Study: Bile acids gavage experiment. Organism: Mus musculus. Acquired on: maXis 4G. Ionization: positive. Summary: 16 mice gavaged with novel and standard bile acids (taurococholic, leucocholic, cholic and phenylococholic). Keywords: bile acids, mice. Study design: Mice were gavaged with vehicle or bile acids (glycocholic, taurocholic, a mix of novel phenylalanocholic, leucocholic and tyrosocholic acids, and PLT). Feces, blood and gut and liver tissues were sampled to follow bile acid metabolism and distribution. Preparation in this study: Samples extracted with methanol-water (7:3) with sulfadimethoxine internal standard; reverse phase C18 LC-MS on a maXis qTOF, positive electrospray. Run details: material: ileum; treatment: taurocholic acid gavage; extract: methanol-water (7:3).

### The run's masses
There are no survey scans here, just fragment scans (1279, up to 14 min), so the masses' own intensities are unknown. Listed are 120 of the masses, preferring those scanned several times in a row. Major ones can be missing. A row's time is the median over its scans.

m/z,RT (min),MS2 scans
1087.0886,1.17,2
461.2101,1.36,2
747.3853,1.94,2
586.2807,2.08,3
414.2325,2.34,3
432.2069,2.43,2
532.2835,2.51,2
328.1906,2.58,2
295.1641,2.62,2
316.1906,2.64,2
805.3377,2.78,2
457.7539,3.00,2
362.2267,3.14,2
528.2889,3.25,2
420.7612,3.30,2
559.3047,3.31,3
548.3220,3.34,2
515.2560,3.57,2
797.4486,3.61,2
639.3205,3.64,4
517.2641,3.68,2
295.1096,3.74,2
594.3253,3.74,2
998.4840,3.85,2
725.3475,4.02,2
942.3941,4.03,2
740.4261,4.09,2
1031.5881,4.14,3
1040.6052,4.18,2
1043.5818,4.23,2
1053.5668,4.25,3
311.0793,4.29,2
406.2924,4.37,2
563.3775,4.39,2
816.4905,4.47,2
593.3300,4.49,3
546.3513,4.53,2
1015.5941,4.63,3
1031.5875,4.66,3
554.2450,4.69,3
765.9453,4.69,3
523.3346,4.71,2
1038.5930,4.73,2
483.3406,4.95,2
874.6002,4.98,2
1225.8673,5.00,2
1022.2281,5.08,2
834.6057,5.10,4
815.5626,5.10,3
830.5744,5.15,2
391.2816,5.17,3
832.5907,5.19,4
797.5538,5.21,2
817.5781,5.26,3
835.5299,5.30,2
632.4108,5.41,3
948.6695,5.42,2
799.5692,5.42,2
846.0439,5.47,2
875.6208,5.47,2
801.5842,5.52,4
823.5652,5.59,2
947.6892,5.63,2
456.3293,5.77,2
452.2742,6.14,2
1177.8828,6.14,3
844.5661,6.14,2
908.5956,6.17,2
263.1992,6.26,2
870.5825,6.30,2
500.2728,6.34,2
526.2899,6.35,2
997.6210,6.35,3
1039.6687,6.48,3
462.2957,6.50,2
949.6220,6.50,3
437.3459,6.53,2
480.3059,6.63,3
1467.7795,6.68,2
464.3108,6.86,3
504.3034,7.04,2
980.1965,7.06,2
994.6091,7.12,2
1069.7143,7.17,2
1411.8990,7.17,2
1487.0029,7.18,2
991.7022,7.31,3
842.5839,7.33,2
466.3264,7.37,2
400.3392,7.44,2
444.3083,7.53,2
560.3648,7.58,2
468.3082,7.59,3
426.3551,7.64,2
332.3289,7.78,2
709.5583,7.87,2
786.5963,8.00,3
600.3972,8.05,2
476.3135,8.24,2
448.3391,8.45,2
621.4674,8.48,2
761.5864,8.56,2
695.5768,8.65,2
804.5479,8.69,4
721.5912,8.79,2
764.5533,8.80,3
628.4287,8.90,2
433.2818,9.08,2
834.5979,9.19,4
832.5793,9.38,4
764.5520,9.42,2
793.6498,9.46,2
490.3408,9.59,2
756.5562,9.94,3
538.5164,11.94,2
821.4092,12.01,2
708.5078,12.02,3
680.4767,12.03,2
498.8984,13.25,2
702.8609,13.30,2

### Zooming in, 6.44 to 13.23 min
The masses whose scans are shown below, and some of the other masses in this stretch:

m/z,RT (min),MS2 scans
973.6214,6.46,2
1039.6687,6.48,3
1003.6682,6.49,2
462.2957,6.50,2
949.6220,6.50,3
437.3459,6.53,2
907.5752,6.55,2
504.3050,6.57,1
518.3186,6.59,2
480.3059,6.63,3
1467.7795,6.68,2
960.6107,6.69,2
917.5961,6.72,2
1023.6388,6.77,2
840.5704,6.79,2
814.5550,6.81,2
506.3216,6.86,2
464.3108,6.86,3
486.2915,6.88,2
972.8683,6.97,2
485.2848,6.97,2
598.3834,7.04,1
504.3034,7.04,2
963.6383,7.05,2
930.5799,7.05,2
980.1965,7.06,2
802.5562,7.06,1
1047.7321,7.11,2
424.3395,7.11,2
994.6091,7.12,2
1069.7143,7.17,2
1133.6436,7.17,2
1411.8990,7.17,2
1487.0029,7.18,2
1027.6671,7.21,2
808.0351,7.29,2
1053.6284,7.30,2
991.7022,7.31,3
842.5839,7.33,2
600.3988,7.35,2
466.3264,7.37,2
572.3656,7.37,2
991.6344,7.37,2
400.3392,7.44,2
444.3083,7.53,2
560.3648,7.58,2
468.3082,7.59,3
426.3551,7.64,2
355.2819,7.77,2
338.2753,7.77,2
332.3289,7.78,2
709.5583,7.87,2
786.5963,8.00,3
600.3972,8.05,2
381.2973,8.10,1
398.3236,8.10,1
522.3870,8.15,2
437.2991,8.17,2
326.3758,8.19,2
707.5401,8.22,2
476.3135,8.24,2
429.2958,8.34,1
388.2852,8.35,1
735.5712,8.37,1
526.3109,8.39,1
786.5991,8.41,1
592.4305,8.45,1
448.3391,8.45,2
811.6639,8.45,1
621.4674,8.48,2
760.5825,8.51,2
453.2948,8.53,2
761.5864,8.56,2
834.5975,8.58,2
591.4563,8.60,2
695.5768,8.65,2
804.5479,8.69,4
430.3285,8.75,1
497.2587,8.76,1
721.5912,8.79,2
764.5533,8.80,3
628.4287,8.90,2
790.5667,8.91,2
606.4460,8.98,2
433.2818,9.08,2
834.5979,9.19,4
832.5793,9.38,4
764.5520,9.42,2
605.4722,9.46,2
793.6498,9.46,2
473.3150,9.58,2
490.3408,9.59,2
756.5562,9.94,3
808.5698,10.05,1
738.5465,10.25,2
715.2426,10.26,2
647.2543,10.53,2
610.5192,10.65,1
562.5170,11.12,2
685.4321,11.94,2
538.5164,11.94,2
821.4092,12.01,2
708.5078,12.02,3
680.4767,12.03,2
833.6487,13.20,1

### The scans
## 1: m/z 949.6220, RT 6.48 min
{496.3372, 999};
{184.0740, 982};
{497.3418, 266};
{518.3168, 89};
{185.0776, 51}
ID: Best ion formula, uncertain: C52H90N2O11P+. Another ion of the same compound would help confirm this.

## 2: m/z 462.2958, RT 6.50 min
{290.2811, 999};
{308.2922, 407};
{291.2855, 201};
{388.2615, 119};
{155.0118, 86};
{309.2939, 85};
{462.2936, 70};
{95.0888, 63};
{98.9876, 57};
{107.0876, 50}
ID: Best ion formula, uncertain: C23H45NO6P+. This scan alone may not settle the call.

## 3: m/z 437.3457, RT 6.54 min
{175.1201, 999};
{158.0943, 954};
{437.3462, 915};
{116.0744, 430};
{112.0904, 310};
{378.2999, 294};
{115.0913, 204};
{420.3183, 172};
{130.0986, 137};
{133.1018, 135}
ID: Fragments with one fitting formula: 133.1018 C10H13+.

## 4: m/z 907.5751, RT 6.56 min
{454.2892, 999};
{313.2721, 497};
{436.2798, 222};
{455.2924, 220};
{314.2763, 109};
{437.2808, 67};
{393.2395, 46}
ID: Composition C42H89N2O14P2+; not identified further. Likely class: Glycerophospholipids.

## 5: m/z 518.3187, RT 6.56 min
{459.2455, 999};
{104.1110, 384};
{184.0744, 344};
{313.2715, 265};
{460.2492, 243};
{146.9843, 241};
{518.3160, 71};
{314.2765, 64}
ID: Composition C24H50NNaO7P+; not identified further. This scan alone may not settle the call.

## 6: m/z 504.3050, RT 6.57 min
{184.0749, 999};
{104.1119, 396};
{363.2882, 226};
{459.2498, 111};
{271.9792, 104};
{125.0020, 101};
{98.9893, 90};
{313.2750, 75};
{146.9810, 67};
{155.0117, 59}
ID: Best ion formula, uncertain: C25H47NO7P+.

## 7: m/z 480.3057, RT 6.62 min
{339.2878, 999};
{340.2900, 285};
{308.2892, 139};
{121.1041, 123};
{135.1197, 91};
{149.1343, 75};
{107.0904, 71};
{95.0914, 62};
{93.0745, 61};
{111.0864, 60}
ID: Composition C23H47NO7P+; not identified further. This scan alone may not settle the call.

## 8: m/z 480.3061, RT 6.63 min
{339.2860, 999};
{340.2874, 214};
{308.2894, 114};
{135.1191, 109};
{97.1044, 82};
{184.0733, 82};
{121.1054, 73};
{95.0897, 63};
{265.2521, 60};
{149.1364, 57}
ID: Composition C23H47NO7P+; not identified further. This scan alone may not settle the call.

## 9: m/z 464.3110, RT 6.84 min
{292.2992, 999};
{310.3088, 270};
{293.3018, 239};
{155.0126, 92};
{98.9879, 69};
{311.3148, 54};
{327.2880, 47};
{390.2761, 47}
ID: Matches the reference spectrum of LPE O-18:2: C23H46NO6P, ion [M+H]+. (ether lysophosphatidylethanolamine).
Peaks:
  292.2992 C20H38N+
  390.2761 C20H41NO4P+

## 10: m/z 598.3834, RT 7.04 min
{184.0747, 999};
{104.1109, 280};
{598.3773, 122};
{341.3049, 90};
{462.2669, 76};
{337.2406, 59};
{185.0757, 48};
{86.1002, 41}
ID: Composition C32H57NO7P+; not identified further. This scan alone may not settle the call.

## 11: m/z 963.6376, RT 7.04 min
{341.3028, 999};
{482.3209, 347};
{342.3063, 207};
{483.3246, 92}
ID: Best ion formula, uncertain: C46H97N2O14P2+.

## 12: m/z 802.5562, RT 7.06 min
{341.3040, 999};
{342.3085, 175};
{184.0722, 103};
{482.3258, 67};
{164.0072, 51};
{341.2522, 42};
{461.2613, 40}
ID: Best ion formula, uncertain: C43H81NO10P+.

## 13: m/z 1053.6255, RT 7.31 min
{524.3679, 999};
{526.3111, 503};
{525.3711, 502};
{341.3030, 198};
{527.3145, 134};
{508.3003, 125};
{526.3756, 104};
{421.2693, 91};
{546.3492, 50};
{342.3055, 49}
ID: Best ion formula, uncertain: C48H97N2O18P2+. The selected precursor is its M+2 isotope peak.

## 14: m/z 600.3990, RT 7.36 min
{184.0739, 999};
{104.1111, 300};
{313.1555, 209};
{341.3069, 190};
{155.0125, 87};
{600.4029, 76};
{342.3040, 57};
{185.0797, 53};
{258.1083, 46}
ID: A weak lead: LPC 24:4, C32H58NO7P, [M+H]+.
Peaks:
  184.0739 C5H15NO4P+
  313.1555 C16H26O4P+
  341.3069 C21H41O3+
  600.4029 precursor

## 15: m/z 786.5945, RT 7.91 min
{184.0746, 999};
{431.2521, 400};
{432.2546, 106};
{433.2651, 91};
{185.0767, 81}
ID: Level 3: PC 36:2 | C44H84NO8P | [M+H]+.
Peaks:
  184.0746 C5H15NO4P+

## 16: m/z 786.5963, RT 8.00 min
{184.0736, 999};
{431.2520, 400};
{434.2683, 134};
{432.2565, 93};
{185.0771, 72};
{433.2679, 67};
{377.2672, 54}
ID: Level 3: PC 36:2 | C44H84NO8P | [M+H]+. Only the total of carbons and double bonds is known.
Peaks:
  184.0736 C5H15NO4P+
  434.2683 C21H41NO6P+

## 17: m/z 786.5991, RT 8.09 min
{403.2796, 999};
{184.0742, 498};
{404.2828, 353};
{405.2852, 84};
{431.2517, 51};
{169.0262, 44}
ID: Composition C44H85NO8P+; not identified further.

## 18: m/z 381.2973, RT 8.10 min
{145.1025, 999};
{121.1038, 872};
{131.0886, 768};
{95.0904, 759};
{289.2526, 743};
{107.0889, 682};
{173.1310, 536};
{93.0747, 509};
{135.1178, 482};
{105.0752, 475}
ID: Best ion formula, uncertain: C23H41O4+. This scan alone may not settle the call. Much of the strong signal is not assigned to this ion.

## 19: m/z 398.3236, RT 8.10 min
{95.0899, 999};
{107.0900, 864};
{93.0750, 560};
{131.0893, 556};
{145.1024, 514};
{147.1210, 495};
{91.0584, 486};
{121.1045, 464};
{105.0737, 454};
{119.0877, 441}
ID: Composition C23H44NO4+; not identified further. Much of the strong signal is not assigned to this ion.

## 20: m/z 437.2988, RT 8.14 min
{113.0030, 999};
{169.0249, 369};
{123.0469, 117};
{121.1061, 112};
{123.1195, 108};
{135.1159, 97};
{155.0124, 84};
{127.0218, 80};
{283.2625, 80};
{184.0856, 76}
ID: Fragments with one fitting formula: 169.0249 C6H5N2O4+.

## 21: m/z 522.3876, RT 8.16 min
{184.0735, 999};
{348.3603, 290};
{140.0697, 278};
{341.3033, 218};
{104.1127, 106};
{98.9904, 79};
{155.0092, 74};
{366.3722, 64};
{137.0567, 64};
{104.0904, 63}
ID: Ion C27H57NO6P+, likely [M+H]+ of C27H56NO6P; structure open.
Structure candidates for C27H56NO6P [M+H]+, most likely first:
  CCCCCCCCCCCCCCCCCCC(COP(=O)([O-])OCC[N+](C)(C)C)OC(C)=O: 10%
  none of these: 90%
Peaks:
  184.0735 C5H15NO4P+
  366.3722 C24H48NO+

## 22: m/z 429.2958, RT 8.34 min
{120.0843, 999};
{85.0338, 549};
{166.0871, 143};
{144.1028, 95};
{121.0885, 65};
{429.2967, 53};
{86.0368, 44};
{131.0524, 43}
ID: Fragments with one fitting formula: 166.0871 C9H12NO2+, 144.1028 C7H14NO2+.

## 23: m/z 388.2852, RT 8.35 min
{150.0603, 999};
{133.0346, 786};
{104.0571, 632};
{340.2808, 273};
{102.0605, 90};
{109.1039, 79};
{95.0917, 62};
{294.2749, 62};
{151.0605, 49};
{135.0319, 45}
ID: Composition C21H42NO3S+; not identified further. This scan alone may not settle the call. Much of the strong signal is not assigned to this ion.

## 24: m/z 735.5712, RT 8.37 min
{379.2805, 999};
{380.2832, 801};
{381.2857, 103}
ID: Best ion formula, uncertain: C42H80NaO8+. This scan alone may not settle the call.

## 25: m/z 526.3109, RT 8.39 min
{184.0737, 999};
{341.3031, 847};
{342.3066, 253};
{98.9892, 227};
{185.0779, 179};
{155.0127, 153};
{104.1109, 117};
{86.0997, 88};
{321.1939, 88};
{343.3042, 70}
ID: Composition C24H49NO9P+; not identified further. This scan alone may not settle the call.

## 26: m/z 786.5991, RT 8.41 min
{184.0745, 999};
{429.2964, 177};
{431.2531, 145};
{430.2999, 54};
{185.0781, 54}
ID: Fragments are those of a phosphatidylcholine. Mass fits PC 36:2, C44H84NO8P, as [M+H]+. Sum composition; the individual chains are not resolved.
Peaks:
  184.0745 C5H15NO4P+
  429.2964 C20H46O7P+

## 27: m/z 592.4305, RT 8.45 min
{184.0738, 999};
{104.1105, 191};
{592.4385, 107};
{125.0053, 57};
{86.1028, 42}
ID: Ion C31H63NO7P+, likely [M+H]+ of C31H62NO7P; structure open. Likely class: Glycerophospholipids.
Peaks:
  184.0738 C5H15NO4P+
  592.4385 precursor

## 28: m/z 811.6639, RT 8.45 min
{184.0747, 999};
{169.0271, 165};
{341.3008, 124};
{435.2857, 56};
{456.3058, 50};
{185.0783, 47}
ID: Composition C47H92N2O6P+; not identified further.

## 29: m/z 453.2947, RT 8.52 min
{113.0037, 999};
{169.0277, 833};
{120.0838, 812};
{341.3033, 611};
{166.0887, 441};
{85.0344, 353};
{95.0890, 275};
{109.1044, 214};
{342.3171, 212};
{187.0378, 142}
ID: Best ion formula, uncertain: C22H46O7P+. Much of the strong signal is not assigned to this ion.

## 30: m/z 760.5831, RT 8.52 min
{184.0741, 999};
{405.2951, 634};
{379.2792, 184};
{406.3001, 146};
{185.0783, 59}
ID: Lipid: PC 34:1 (C42H82NO8P, [M+H]+).
Peaks:
  184.0741 C5H15NO4P+

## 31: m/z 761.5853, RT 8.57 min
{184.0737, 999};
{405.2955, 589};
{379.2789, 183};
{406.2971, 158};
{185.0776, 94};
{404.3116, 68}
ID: Likely the lipid PC 34:1 (C42H82NO8P, [M+H]+). The selected precursor is its M+1 isotope peak.

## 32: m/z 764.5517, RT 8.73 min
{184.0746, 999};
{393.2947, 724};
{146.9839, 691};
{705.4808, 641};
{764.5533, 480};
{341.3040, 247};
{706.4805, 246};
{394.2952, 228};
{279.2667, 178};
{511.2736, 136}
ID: Best ion formula, uncertain: C44H79NO7P+. This scan alone may not settle the call.

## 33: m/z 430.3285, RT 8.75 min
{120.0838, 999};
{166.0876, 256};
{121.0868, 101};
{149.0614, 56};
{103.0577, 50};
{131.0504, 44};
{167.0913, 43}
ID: Composition C27H44NO3+; not identified further. This scan alone may not settle the call. Much of the strong signal is not assigned to this ion.

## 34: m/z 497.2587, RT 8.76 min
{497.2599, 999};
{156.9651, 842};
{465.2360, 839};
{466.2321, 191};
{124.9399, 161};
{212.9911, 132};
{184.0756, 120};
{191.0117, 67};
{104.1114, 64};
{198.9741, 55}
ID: Precursor loses CH4O to 465.2360.

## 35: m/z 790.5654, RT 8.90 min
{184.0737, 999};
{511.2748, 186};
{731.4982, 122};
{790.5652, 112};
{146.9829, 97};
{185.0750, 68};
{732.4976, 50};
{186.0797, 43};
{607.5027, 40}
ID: Best ion formula, uncertain: C44H82NNaO7P+. Another ion of the same compound would help confirm this.
Peaks:
  146.9829 C2H5NaO4P+
  731.4982 C41H73NaO7P+
  732.4976 C40H72NNaO7P+
  790.5652 precursor

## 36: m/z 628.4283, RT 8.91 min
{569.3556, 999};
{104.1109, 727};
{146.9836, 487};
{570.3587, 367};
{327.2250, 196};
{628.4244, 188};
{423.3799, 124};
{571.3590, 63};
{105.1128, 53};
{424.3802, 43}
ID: Best ion formula, uncertain: C32H64NNaO7P+. This scan alone may not settle the call.

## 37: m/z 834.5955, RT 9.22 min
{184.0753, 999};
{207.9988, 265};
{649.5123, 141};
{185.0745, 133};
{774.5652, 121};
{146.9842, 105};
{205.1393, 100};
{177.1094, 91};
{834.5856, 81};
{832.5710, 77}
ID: Lipid PC 40:6 (C48H84NO8P, [M+H]+); chains and positions are not fixed.
Peaks:
  146.9842 C4H4O4P+
  184.0753 C12H10NO+

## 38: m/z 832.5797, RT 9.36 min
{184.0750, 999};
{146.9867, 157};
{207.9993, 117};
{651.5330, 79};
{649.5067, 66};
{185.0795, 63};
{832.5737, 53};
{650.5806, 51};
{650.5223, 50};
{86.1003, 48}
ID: Ion C48H83NO8P+, likely [M+H]+ of C48H82NO8P; structure open. Likely class: Glycerophospholipids.
Peaks:
  184.0750 C12H10NO+

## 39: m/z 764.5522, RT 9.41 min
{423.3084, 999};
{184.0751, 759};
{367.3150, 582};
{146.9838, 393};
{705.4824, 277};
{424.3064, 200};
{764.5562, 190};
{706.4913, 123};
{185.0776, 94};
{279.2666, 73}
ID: Best ion formula, uncertain: C44H79NO7P+. This scan alone may not settle the call.

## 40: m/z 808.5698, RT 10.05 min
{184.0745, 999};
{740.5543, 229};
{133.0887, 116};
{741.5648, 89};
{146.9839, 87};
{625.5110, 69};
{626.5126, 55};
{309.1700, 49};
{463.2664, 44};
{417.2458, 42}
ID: Best ion formula, uncertain: C46H81NO8P+. The selected precursor is its M+2 isotope peak.

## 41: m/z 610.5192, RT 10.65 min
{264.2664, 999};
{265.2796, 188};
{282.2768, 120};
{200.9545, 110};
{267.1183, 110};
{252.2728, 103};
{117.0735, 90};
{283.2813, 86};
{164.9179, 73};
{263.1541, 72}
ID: Best ion formula, uncertain: C40H68NO3+. This scan alone may not settle the call.

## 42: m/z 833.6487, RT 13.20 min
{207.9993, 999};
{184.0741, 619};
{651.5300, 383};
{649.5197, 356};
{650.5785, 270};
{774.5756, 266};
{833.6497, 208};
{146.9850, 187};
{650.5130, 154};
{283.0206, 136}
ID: Best ion formula, uncertain: C49H90N2O6P+.

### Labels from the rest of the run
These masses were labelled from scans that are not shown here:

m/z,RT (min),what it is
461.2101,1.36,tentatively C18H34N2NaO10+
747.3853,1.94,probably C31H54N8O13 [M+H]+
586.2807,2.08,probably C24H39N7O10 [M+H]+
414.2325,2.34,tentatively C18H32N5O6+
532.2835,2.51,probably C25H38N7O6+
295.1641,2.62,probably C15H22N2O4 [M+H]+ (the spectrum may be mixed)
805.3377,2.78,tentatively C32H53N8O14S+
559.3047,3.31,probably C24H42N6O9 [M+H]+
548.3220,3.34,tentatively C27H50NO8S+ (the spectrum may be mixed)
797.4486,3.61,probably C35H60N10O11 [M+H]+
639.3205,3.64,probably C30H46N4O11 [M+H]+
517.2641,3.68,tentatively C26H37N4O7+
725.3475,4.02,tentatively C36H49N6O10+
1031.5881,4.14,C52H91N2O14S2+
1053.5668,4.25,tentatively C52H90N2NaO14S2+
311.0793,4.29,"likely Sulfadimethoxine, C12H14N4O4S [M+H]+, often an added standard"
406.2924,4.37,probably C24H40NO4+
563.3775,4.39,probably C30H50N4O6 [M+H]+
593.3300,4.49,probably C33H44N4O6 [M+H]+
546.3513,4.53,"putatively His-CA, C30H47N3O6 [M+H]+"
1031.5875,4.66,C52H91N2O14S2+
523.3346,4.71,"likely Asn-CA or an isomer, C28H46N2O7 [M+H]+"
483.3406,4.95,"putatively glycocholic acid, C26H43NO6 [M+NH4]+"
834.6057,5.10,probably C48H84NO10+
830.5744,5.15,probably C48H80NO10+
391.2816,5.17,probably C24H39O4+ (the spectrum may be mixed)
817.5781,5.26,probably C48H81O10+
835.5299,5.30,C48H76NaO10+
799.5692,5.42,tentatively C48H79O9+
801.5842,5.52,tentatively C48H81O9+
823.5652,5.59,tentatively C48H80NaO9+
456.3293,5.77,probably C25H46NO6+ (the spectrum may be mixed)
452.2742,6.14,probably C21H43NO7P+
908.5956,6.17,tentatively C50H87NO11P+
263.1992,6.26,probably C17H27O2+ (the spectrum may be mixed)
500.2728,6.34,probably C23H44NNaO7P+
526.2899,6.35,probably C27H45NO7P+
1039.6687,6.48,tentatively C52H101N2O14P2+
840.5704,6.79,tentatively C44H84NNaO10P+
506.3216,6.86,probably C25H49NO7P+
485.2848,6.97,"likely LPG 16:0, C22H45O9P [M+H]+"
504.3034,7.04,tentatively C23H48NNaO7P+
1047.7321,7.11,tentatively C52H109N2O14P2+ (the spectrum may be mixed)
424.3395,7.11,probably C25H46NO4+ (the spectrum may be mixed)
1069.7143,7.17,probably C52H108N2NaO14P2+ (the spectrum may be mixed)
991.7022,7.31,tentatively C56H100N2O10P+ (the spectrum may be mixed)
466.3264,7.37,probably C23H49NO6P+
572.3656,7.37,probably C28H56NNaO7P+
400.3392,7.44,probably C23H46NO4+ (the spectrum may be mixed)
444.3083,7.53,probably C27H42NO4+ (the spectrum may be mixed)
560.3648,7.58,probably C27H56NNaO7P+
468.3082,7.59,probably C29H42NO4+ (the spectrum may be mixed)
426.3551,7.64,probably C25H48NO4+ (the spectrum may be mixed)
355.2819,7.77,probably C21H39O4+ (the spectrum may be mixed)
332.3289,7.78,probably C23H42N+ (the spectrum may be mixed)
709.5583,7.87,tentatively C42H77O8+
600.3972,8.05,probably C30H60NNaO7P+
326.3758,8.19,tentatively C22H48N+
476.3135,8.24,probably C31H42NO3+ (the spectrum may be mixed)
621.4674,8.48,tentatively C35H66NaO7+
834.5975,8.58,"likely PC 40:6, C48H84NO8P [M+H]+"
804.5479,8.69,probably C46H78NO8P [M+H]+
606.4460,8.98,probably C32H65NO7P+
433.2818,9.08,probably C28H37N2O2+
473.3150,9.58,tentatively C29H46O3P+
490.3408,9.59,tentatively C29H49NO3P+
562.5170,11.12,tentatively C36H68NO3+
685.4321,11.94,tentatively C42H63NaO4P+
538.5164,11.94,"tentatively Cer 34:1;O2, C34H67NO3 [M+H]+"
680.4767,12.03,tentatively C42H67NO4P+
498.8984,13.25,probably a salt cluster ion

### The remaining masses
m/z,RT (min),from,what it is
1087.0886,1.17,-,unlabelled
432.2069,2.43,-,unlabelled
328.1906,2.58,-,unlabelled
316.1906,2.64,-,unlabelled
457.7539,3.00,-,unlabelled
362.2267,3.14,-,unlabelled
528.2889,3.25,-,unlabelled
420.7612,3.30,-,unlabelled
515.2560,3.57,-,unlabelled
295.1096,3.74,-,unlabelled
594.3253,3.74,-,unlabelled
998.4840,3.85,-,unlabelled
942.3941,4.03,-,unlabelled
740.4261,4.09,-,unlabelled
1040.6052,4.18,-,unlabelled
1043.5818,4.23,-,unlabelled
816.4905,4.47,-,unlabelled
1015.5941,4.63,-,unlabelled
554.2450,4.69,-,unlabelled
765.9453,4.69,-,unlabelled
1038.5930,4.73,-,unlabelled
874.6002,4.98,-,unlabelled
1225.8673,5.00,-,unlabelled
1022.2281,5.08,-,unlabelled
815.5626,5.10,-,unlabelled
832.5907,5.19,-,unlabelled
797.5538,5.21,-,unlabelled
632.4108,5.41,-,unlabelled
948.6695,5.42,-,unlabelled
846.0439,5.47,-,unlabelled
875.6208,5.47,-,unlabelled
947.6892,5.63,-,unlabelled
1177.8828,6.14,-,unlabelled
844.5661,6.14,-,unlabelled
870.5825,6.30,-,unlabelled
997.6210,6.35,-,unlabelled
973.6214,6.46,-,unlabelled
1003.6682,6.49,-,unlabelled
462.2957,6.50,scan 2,tentatively C23H45NO6P+
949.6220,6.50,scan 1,tentatively C52H90N2O11P+
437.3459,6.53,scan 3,unlabelled
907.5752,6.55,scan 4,C42H89N2O14P2+
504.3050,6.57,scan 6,tentatively C25H47NO7P+
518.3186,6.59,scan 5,probably C24H50NNaO7P+
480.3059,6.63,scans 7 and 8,probably C23H47NO7P+
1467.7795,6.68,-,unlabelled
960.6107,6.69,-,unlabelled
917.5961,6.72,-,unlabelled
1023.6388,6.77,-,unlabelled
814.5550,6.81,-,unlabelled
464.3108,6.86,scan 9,"putatively LPE O-18:2, C23H46NO6P [M+H]+"
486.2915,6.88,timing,probably [M+Na]+ of the molecule that gives 464.3108 (putatively LPE O-18:2)
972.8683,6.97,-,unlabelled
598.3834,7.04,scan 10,probably C32H57NO7P+
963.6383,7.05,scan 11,tentatively C46H97N2O14P2+
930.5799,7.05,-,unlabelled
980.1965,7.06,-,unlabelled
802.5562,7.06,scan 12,tentatively C43H81NO10P+
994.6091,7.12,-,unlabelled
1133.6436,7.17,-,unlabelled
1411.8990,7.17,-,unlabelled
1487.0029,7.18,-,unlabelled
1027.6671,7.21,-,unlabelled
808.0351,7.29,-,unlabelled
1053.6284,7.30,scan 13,perhaps an isotope peak of C48H97N2O18P2+
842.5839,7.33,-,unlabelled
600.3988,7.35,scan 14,"tentatively LPC 24:4, C32H58NO7P [M+H]+"
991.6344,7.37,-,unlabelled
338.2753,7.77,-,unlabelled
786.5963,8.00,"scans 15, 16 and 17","PC 36:2, C44H84NO8P [M+H]+"
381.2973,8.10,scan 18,tentatively C23H41O4+ (the spectrum may be mixed)
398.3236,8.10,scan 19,probably C23H44NO4+ (the spectrum may be mixed)
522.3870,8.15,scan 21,probably C27H56NO6P [M+H]+
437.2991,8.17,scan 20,unlabelled
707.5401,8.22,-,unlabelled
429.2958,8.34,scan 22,unlabelled
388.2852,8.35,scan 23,probably C21H42NO3S+ (the spectrum may be mixed)
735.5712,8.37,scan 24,tentatively C42H80NaO8+
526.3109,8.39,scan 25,probably C24H49NO9P+
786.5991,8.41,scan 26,"PC 36:2, C44H84NO8P [M+H]+"
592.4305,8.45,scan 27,probably C31H62NO7P [M+H]+
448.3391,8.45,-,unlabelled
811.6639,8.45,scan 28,probably C47H92N2O6P+
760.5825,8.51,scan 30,"PC 34:1, C42H82NO8P [M+H]+"
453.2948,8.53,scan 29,tentatively C22H46O7P+ (the spectrum may be mixed)
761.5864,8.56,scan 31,perhaps an isotope peak of C42H83NO8P+
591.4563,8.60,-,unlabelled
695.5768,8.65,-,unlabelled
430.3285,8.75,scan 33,probably C27H44NO3+ (the spectrum may be mixed)
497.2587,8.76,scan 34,unlabelled
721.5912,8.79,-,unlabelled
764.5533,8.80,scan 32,tentatively C44H79NO7P+
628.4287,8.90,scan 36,tentatively C32H64NNaO7P+
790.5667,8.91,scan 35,tentatively C44H82NNaO7P+
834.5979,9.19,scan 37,"PC 40:6, C48H84NO8P [M+H]+"
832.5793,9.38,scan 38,probably C48H82NO8P [M+H]+
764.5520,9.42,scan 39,tentatively C44H79NO7P+
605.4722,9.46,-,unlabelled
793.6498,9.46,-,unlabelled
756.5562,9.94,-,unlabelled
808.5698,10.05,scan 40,perhaps an isotope peak of C46H81NO8P+
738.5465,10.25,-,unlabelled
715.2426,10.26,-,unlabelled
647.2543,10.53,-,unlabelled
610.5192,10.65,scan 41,tentatively C40H68NO3+
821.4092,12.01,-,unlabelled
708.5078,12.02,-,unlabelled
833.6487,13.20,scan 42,tentatively C49H90N2O6P+
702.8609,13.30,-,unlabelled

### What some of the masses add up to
- At 6.86 min, 2 masses probably come from one molecule, putatively LPE O-18:2 (C23H46NO6P): 464.3108 [M+H]+ and 486.2915 [M+Na]+.